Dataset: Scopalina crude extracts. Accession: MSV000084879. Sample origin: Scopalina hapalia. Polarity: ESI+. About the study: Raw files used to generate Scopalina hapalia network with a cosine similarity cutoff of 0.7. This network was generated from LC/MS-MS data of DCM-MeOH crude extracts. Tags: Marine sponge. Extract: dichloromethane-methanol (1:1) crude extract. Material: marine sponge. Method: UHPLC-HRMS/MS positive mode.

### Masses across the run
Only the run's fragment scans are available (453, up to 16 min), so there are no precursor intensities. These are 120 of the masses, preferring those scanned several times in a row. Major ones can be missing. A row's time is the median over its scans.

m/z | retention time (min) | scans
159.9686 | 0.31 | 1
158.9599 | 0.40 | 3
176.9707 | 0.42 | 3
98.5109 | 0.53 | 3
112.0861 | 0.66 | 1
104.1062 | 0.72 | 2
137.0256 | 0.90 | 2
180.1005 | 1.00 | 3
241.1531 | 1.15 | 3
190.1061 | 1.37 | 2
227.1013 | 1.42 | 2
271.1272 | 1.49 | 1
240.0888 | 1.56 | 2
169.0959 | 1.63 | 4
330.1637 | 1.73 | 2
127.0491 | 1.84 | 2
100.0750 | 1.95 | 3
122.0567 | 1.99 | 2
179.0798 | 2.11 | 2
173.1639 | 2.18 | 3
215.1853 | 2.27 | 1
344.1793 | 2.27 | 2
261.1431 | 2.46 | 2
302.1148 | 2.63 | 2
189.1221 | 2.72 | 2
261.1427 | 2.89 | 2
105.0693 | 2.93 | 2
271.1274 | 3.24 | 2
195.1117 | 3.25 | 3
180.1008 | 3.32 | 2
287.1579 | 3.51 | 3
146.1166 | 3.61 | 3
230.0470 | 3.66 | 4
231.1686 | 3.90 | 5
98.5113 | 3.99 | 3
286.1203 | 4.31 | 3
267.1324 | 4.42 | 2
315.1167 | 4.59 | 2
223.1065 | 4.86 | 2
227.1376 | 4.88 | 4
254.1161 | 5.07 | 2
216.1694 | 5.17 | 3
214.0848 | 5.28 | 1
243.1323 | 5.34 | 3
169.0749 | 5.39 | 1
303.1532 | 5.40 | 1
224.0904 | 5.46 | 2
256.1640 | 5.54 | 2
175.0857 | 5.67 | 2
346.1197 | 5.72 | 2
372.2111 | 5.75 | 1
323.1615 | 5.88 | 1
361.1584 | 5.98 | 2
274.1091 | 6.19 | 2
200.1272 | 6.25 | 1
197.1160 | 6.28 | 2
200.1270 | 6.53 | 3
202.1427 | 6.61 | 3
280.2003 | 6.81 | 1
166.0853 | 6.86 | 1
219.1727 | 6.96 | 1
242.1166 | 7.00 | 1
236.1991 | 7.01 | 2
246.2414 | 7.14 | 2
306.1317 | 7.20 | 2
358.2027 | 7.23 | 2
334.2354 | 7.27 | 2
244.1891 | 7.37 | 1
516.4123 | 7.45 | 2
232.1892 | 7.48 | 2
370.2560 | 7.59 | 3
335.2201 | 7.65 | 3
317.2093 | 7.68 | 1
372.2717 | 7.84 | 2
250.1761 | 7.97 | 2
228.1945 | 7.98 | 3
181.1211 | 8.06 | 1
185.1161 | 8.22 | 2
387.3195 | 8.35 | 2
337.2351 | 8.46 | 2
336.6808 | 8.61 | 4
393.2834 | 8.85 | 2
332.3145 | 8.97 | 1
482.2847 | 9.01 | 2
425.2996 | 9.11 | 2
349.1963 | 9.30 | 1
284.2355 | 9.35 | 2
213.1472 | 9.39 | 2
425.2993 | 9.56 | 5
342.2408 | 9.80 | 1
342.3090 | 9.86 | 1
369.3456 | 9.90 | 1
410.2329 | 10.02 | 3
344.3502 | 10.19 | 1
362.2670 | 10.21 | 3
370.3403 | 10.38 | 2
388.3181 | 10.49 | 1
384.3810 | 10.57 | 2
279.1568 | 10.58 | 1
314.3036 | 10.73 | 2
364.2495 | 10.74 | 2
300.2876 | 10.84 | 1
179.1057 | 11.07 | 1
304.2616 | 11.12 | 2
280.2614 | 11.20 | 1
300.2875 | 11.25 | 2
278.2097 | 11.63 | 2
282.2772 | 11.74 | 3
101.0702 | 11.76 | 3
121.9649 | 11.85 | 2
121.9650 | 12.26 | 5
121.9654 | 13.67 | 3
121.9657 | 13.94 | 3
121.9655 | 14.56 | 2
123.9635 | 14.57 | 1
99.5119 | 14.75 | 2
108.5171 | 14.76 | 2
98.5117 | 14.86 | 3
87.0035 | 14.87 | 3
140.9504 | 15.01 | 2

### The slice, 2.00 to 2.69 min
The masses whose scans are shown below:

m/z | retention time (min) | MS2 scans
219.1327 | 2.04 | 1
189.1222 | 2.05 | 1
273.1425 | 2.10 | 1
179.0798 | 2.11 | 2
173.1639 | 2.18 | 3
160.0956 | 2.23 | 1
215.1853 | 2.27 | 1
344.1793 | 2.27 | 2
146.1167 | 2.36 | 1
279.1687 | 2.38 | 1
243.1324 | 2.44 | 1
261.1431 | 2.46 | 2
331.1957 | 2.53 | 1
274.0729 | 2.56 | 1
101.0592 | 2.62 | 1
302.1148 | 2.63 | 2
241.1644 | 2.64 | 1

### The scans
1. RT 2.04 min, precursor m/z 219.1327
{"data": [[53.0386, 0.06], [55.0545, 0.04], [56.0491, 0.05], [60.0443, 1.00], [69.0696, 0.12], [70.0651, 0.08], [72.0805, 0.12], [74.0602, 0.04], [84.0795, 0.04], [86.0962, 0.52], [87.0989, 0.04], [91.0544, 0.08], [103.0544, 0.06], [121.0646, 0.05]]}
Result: C9H19N2O4+; most likely C9H18N2O4 as [M+H]+. No structure assigned. Class: Carboxylic acids and derivatives.
Candidates for C9H18N2O4 [M+H]+, with the chance of each: Ser-Ile, CCC(C)C(NC(=O)C(N)CO)C(=O)O (0.18) | Serylleucine, CC(C)CC(NC(=O)C(N)CO)C(=O)O (0.09) | something else (0.73)
Annotated peaks: 53.0386 C4H5+ | 55.0545 C4H7+ | 56.0491 C3H6N+ | 60.0443 C2H6NO+ | 69.0696 C5H9+ | 70.0651 C4H8N+ | 72.0805 C4H10N+ | 86.0962 C5H12N+ | 91.0544 C7H7+ | 103.0544 C8H7+ | 121.0646 C8H9O+

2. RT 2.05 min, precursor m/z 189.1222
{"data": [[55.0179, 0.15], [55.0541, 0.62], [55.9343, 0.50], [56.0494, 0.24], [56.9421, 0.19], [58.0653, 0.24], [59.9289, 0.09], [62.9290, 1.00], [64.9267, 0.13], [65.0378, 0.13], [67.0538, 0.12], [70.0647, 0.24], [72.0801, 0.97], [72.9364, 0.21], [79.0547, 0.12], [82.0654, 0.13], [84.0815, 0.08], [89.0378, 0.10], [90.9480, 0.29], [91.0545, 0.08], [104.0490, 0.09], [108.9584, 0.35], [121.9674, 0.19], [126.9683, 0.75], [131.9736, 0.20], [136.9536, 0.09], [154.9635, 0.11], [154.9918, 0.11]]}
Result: C8H17N2O3+; most likely C8H16N2O3 as [M+H]+. No structure assigned. Some main peaks are unassigned, so the spectrum may be mixed.

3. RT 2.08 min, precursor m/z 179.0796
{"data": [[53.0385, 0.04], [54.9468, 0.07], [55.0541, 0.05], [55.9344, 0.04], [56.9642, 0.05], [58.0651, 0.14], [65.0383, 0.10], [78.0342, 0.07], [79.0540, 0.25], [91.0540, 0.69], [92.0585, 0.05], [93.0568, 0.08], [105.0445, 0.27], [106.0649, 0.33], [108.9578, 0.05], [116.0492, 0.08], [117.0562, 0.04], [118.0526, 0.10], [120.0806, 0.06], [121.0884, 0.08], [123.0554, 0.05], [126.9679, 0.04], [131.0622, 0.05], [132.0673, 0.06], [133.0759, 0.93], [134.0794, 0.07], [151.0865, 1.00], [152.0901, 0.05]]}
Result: Composition C9H11N2O2+; not identified further.
Annotated peaks: 53.0385 C4H5+ | 55.0541 C4H7+ | 58.0651 C3H8N+ | 65.0383 C5H5+ | 78.0342 C5H4N+ | 79.0540 C6H7+ | 91.0540 C7H7+ | 105.0445 C6H5N2+ | 106.0649 C7H8N+ | 116.0492 C8H6N+ | 120.0806 C8H10N+ | 123.0554 C6H7N2O+ | 133.0759 C8H9N2+ | 151.0865 C8H11N2O+

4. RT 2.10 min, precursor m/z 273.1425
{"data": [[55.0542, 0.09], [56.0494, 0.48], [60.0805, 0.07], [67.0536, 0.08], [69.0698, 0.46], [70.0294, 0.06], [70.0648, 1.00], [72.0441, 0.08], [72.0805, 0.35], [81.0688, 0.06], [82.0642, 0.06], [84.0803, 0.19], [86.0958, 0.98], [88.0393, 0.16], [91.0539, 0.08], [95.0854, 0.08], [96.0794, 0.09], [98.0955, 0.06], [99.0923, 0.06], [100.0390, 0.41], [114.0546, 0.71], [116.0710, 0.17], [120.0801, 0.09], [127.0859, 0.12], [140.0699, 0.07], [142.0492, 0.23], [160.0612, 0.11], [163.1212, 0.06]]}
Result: Tentative composition C12H21N2O5+. Class: Carboxylic acids and derivatives.
Annotated peaks: 55.0542 C4H7+ | 56.0494 C3H6N+ | 60.0805 C3H10N+ | 67.0536 C5H7+ | 69.0698 C5H9+ | 70.0294 C3H4NO+ | 70.0648 C4H8N+ | 72.0441 C3H6NO+ | 72.0805 C4H10N+ | 82.0642 C5H8N+ | 84.0803 C5H10N+ | 86.0958 C5H12N+ | 88.0393 C3H6NO2+ | 91.0539 C7H7+ | 95.0854 C7H11+ | 98.0955 C6H12N+ | 99.0923 C5H11N2+ | 100.0390 C4H6NO2+ | 114.0546 C5H8NO2+ | 116.0710 C5H10NO2+ | 120.0801 C8H10N+ | 127.0859 C6H11N2O+ | 140.0699 C7H10NO2+ | 142.0492 C6H8NO3+ | 160.0612 C6H10NO4+

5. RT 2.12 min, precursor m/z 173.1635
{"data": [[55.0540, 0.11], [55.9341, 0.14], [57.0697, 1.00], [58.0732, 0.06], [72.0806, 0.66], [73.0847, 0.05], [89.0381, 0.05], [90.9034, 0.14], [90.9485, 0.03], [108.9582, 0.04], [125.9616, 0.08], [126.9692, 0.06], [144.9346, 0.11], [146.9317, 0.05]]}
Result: C9H21N2O+; most likely C9H20N2O as [M+H]+. No structure assigned.
Annotated peaks: 55.0540 C4H7+ | 57.0697 C4H9+ | 72.0806 C4H10N+

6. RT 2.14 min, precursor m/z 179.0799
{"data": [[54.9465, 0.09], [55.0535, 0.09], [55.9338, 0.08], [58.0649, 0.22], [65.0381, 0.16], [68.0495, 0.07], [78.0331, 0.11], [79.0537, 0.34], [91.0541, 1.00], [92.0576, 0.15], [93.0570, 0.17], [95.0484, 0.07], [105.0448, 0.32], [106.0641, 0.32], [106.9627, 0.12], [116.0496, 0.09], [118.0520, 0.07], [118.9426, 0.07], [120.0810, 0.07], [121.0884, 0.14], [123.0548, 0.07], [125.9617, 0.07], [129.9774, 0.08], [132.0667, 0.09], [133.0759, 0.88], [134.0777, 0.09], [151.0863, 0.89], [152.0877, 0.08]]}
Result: Composition C9H11N2O2+; not identified further.
Annotated peaks: 55.0535 C4H7+ | 58.0649 C3H8N+ | 65.0381 C5H5+ | 68.0495 C4H6N+ | 78.0331 C5H4N+ | 79.0537 C6H7+ | 91.0541 C7H7+ | 95.0484 C6H7O+ | 105.0448 C6H5N2+ | 116.0496 C8H6N+ | 120.0810 C8H10N+ | 121.0884 C8H11N+• | 123.0548 C6H7N2O+ | 133.0759 C8H9N2+ | 151.0863 C8H11N2O+

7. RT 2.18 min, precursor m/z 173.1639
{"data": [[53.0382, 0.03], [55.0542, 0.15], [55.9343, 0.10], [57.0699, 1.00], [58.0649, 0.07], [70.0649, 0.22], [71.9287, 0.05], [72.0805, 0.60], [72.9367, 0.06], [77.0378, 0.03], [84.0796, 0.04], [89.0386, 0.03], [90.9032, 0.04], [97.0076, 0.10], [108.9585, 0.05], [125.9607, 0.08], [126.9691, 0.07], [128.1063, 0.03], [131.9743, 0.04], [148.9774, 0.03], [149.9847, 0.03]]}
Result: C9H21N2O+; most likely C9H20N2O as [M+H]+. No structure assigned.
Annotated peaks: 55.0542 C4H7+ | 57.0699 C4H9+ | 58.0649 C3H8N+ | 70.0649 C4H8N+ | 72.0805 C4H10N+

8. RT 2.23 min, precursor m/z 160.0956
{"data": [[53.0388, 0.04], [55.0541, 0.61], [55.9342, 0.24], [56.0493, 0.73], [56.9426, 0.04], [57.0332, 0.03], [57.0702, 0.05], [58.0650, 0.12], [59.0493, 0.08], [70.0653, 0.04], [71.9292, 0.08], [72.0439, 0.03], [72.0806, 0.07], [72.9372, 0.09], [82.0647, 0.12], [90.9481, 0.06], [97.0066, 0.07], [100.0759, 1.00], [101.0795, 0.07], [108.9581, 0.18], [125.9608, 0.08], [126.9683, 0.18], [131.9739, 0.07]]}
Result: Likely C2:0 N-Acyl 5-aminovaleric acid, CC(=O)NCCCCC(=O)O or a close isomer (C7H13NO3, [M+H]+).
Candidates for C7H13NO3 [M+H]+, with the chance of each: C2:0 N-Acyl 5-aminovaleric acid, CC(=O)NCCCCC(=O)O (0.46) | something else (0.54)
Annotated peaks: 55.0541 C4H7+ | 56.0493 C3H6N+ | 57.0702 C4H9+ | 58.0650 C3H8N+ | 59.0493 C3H7O+ | 72.0806 C4H10N+ | 82.0647 C5H8N+ | 100.0759 C5H10NO+

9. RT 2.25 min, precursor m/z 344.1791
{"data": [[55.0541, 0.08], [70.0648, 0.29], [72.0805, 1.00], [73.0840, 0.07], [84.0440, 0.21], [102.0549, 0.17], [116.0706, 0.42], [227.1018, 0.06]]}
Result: C15H26N3O6+; most likely C15H25N3O6 as [M+H]+. No structure assigned. Class: Carboxylic acids and derivatives.
Annotated peaks: 55.0541 C4H7+ | 70.0648 C4H8N+ | 72.0805 C4H10N+ | 84.0440 C4H6NO+ | 102.0549 C4H8NO2+ | 116.0706 C5H10NO2+ | 227.1018 C10H15N2O4+

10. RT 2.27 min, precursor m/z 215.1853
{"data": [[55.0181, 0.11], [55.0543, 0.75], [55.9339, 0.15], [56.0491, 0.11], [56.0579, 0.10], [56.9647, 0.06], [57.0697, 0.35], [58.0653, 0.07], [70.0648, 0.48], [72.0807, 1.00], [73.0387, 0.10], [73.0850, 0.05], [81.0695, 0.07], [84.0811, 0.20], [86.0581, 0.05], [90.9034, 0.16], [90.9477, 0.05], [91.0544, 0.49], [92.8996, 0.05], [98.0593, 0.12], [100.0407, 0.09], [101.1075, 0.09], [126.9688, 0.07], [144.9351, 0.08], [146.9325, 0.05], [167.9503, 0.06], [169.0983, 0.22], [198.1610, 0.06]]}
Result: Formula only (level 4): C10H22N4O, [M+H]+.
Annotated peaks: 55.0181 C3H3O+ | 55.0543 C4H7+ | 56.0491 C3H6N+ | 57.0697 C4H9+ | 58.0653 C3H8N+ | 70.0648 C4H8N+ | 72.0807 C4H10N+ | 73.0387 C2H5N2O+ | 81.0695 C6H9+ | 84.0811 C5H10N+ | 91.0544 C7H7+ | 98.0593 C5H8NO+ | 101.1075 C5H13N2+ | 198.1610 C10H20N3O+

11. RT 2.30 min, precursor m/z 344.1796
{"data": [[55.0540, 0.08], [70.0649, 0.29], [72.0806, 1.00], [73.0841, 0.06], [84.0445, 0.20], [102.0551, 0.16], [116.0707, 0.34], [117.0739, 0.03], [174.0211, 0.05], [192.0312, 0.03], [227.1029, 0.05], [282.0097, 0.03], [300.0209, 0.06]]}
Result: C15H26N3O6+; most likely C15H25N3O6 as [M+H]+. No structure assigned. Class: Carboxylic acids and derivatives.
Annotated peaks: 55.0540 C4H7+ | 70.0649 C4H8N+ | 72.0806 C4H10N+ | 84.0445 C4H6NO+ | 102.0551 C4H8NO2+ | 116.0707 C5H10NO2+ | 227.1029 C10H15N2O4+

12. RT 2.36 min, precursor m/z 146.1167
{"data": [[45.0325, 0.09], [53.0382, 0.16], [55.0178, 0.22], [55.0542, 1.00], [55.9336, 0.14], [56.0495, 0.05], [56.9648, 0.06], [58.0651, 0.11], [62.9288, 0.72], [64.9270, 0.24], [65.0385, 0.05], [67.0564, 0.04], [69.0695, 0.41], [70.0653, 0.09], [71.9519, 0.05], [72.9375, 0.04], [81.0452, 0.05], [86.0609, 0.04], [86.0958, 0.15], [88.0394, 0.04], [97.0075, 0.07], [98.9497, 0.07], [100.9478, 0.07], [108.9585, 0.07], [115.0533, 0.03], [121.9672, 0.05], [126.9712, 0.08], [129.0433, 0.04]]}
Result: Composition C7H16NO2+; not identified further.
Annotated peaks: 53.0382 C4H5+ | 55.0178 C3H3O+ | 55.0542 C4H7+ | 56.0495 C3H6N+ | 58.0651 C3H8N+ | 65.0385 C5H5+ | 69.0695 C5H9+ | 70.0653 C4H8N+ | 86.0609 C4H8NO+ | 86.0958 C5H12N+

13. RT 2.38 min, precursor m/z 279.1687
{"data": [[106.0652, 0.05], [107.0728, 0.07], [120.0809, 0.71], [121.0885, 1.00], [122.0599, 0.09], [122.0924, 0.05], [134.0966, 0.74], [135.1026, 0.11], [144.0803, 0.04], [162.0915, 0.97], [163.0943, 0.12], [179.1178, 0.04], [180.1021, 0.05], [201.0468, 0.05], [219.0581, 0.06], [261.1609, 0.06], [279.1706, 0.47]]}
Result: C15H23N2O3+; most likely C15H22N2O3 as [M+H]+. No structure assigned.
Annotated peaks: 106.0652 C7H8N+ | 120.0809 C8H10N+ | 121.0885 C8H11N+• | 122.0599 C7H8NO+ | 134.0966 C9H12N+ | 162.0915 C10H12NO+ | 179.1178 C10H15N2O+ | 180.1021 C10H14NO2+ | 261.1609 C15H21N2O2+ | 279.1706 C15H23N2O3+ (precursor)

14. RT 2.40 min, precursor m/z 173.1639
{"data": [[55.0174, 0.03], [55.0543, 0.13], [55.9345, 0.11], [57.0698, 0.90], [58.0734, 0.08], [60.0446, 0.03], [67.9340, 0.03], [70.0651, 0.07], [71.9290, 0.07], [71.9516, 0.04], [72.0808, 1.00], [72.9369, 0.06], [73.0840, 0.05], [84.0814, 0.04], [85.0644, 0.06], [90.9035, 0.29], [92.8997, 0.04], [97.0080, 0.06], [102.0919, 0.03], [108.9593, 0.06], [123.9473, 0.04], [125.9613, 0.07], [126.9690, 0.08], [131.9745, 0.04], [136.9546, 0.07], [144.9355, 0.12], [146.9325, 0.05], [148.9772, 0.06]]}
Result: C9H21N2O+; most likely C9H20N2O as [M+H]+. No structure assigned.
Annotated peaks: 55.0543 C4H7+ | 57.0698 C4H9+ | 70.0651 C4H8N+ | 72.0808 C4H10N+ | 84.0814 C5H10N+ | 85.0644 C5H9O+

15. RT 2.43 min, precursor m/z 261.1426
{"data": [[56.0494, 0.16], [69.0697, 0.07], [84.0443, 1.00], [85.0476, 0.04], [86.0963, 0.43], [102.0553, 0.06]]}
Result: C11H21N2O5+; most likely C11H20N2O5 as [M+H]+. No structure assigned.
Candidates for C11H20N2O5 [M+H]+, with the chance of each: Glu-Leu, CC(C)CC(NC(=O)C(N)CCC(=O)O)C(=O)O (0.17) | something else (0.83)
Annotated peaks: 56.0494 C3H6N+ | 69.0697 C5H9+ | 84.0443 C4H6NO+ | 86.0963 C5H12N+ | 102.0553 C4H8NO2+

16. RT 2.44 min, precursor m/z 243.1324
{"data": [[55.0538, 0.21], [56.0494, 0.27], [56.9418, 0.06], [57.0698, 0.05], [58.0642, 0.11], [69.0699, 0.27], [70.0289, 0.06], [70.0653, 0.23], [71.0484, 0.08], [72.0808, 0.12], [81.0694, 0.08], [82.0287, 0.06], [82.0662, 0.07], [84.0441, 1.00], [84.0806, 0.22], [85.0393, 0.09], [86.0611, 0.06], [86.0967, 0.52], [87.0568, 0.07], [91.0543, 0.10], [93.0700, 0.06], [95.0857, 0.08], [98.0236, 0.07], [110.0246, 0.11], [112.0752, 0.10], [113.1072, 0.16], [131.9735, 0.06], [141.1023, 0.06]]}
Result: C11H19N2O4+; most likely C11H18N2O4 as [M+H]+. No structure assigned.
Annotated peaks: 55.0538 C4H7+ | 56.0494 C3H6N+ | 57.0698 C4H9+ | 58.0642 C3H8N+ | 69.0699 C5H9+ | 70.0289 C3H4NO+ | 70.0653 C4H8N+ | 71.0484 C4H7O+ | 72.0808 C4H10N+ | 81.0694 C6H9+ | 82.0287 C4H4NO+ | 84.0441 C4H6NO+ | 84.0806 C5H10N+ | 85.0393 C3H5N2O+ | 86.0967 C5H12N+ | 91.0543 C7H7+ | 93.0700 C7H9+ | 95.0857 C7H11+ | 98.0236 C4H4NO2+ | 110.0246 C5H4NO2+ | 112.0752 C6H10NO+ | 113.1072 C6H13N2+ | 141.1023 C7H13N2O+

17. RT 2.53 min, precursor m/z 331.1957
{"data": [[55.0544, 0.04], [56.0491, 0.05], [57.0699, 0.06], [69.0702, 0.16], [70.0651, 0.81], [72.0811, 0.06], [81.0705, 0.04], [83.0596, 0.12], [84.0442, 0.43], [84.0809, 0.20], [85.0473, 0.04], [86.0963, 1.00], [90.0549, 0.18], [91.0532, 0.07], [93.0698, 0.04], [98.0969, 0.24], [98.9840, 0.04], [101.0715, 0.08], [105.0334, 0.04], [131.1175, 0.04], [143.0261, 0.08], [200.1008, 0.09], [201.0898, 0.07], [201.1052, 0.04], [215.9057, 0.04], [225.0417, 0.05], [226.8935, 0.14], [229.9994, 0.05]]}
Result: Small ions: 101.0715 C4H9N2O+, 98.0969 C6H12N+, 90.0549 C3H8NO2+, 86.0963 C5H12N+, 84.0809 C5H10N+, 84.0442 C4H6NO+, 83.0596 C4H7N2+, 72.0811 C4H10N+, 70.0651 C4H8N+, 69.0702 C5H9+, 57.0699 C4H9+. Often a marker: 86.0963 (leucine or isoleucine immonium), 84.0809 (lysine or pipecolate immonium), 84.0442 (glutamate or glutamine fragment); isomers are possible. Candidate ion formulas, none certain: C14H27N4O5+ 0.12. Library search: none.

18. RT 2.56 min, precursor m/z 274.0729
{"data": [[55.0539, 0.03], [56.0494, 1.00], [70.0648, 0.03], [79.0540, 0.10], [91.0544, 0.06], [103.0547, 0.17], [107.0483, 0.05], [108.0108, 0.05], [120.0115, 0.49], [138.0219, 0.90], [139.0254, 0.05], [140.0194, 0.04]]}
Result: Candidate ion formulas, none certain: C11H16NO5S+ 0.55. If right, neutral C11H15NO5S, [M+H]+. Under C11H16NO5S+: assigned product ions: 138.0219 C3H8NO3S+, 120.0115 C3H6NO2S+, 108.0108 C2H6NO2S+, 107.0483 C7H7O+, 103.0547 C8H7+, 91.0544 C7H7+, 79.0540 C6H7+, 56.0494 C3H6N+. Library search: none.

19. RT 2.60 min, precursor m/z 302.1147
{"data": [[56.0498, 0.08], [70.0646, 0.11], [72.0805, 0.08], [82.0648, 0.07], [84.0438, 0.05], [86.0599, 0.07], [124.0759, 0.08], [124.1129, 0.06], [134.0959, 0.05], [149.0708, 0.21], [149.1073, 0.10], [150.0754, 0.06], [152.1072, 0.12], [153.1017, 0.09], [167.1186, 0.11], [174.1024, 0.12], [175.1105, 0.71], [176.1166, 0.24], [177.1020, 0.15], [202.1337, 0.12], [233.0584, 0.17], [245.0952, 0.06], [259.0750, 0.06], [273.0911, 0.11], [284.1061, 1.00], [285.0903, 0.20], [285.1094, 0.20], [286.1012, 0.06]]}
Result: Tentative composition C12H20N3O4S+.
Annotated peaks: 56.0498 C3H6N+ | 70.0646 C4H8N+ | 72.0805 C4H10N+ | 82.0648 C5H8N+ | 84.0438 C4H6NO+ | 86.0599 C4H8NO+ | 124.0759 C7H10NO+ | 124.1129 C8H14N+ | 134.0959 C9H12N+ | 149.0708 C8H9N2O+ | 149.1073 C9H13N2+ | 152.1072 C9H14NO+ | 153.1017 C8H13N2O+ | 167.1186 C9H15N2O+ | 174.1024 C10H12N3+ | 175.1105 C10H13N3+• | 177.1020 C10H13N2O+ | 202.1337 C12H16N3+ | 233.0584 C8H13N2O4S+ | 245.0952 C10H17N2O3S+ | 259.0750 C10H15N2O4S+ | 273.0911 C11H17N2O4S+ | 284.1061 C12H18N3O3S+ | 285.0903 C12H17N2O4S+

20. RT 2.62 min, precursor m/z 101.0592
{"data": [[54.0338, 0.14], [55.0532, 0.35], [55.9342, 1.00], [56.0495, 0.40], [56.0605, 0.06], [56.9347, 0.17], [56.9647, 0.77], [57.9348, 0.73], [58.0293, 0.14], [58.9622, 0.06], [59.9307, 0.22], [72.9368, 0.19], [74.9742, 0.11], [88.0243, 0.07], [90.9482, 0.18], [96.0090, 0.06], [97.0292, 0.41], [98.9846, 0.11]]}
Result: Small ions: 58.0293 C2H4NO+, 56.0495 C3H6N+, 54.0338 C3H4N+. No confident formula. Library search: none.

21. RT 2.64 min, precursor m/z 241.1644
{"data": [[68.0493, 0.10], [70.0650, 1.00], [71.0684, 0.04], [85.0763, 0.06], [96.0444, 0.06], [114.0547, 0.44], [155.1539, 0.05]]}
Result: Candidate ion formulas, none certain: C11H21N4O2+ 0.64. Under C11H21N4O2+: fragment formulas: 155.1539 C9H19N2+, 114.0547 C5H8NO2+, 96.0444 C5H6NO+, 85.0763 C4H9N2+, 70.0650 C4H8N+, 68.0493 C4H6N+. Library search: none.

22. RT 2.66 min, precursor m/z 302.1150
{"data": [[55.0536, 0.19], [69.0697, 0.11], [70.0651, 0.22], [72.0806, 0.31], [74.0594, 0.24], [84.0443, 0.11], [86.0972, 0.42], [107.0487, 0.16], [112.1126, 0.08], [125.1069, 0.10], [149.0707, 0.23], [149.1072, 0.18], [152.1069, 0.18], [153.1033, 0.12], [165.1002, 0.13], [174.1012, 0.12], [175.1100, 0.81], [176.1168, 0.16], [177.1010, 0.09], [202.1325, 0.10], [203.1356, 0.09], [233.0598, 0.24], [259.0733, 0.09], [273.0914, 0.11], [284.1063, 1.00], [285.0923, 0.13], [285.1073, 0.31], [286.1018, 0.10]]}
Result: Tentative composition C12H20N3O4S+.
Annotated peaks: 55.0536 C4H7+ | 69.0697 C5H9+ | 70.0651 C4H8N+ | 72.0806 C4H10N+ | 74.0594 C3H8NO+ | 84.0443 C4H6NO+ | 86.0972 C5H12N+ | 107.0487 C7H7O+ | 112.1126 C7H14N+ | 125.1069 C7H13N2+ | 149.0707 C8H9N2O+ | 149.1072 C9H13N2+ | 152.1069 C9H14NO+ | 153.1033 C8H13N2O+ | 175.1100 C10H13N3+• | 233.0598 C8H13N2O4S+ | 259.0733 C10H15N2O4S+ | 273.0914 C11H17N2O4S+ | 284.1063 C12H18N3O3S+

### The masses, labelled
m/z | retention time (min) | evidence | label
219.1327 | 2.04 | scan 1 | probably C9H18N2O4 [M+H]+
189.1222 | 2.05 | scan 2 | probably C8H16N2O3 [M+H]+ (the spectrum may be mixed)
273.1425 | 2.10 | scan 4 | tentatively C12H21N2O5+
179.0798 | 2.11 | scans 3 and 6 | C9H11N2O2+
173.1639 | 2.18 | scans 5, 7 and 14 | probably C9H20N2O [M+H]+
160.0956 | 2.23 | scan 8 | likely C2:0 N-Acyl 5-aminovaleric acid or an isomer, C7H13NO3 [M+H]+
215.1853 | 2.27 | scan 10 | probably C10H22N4O [M+H]+
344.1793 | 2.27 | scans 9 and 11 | probably C15H25N3O6 [M+H]+
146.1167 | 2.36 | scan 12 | C7H16NO2+
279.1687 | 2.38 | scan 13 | probably C15H22N2O3 [M+H]+
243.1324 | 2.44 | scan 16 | probably C11H18N2O4 [M+H]+
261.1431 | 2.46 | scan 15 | probably C11H20N2O5 [M+H]+
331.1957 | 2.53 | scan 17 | not assigned
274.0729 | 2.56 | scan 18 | not assigned
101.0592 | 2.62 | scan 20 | not assigned
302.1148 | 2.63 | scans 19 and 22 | tentatively C12H20N3O4S+
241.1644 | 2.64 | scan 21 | not assigned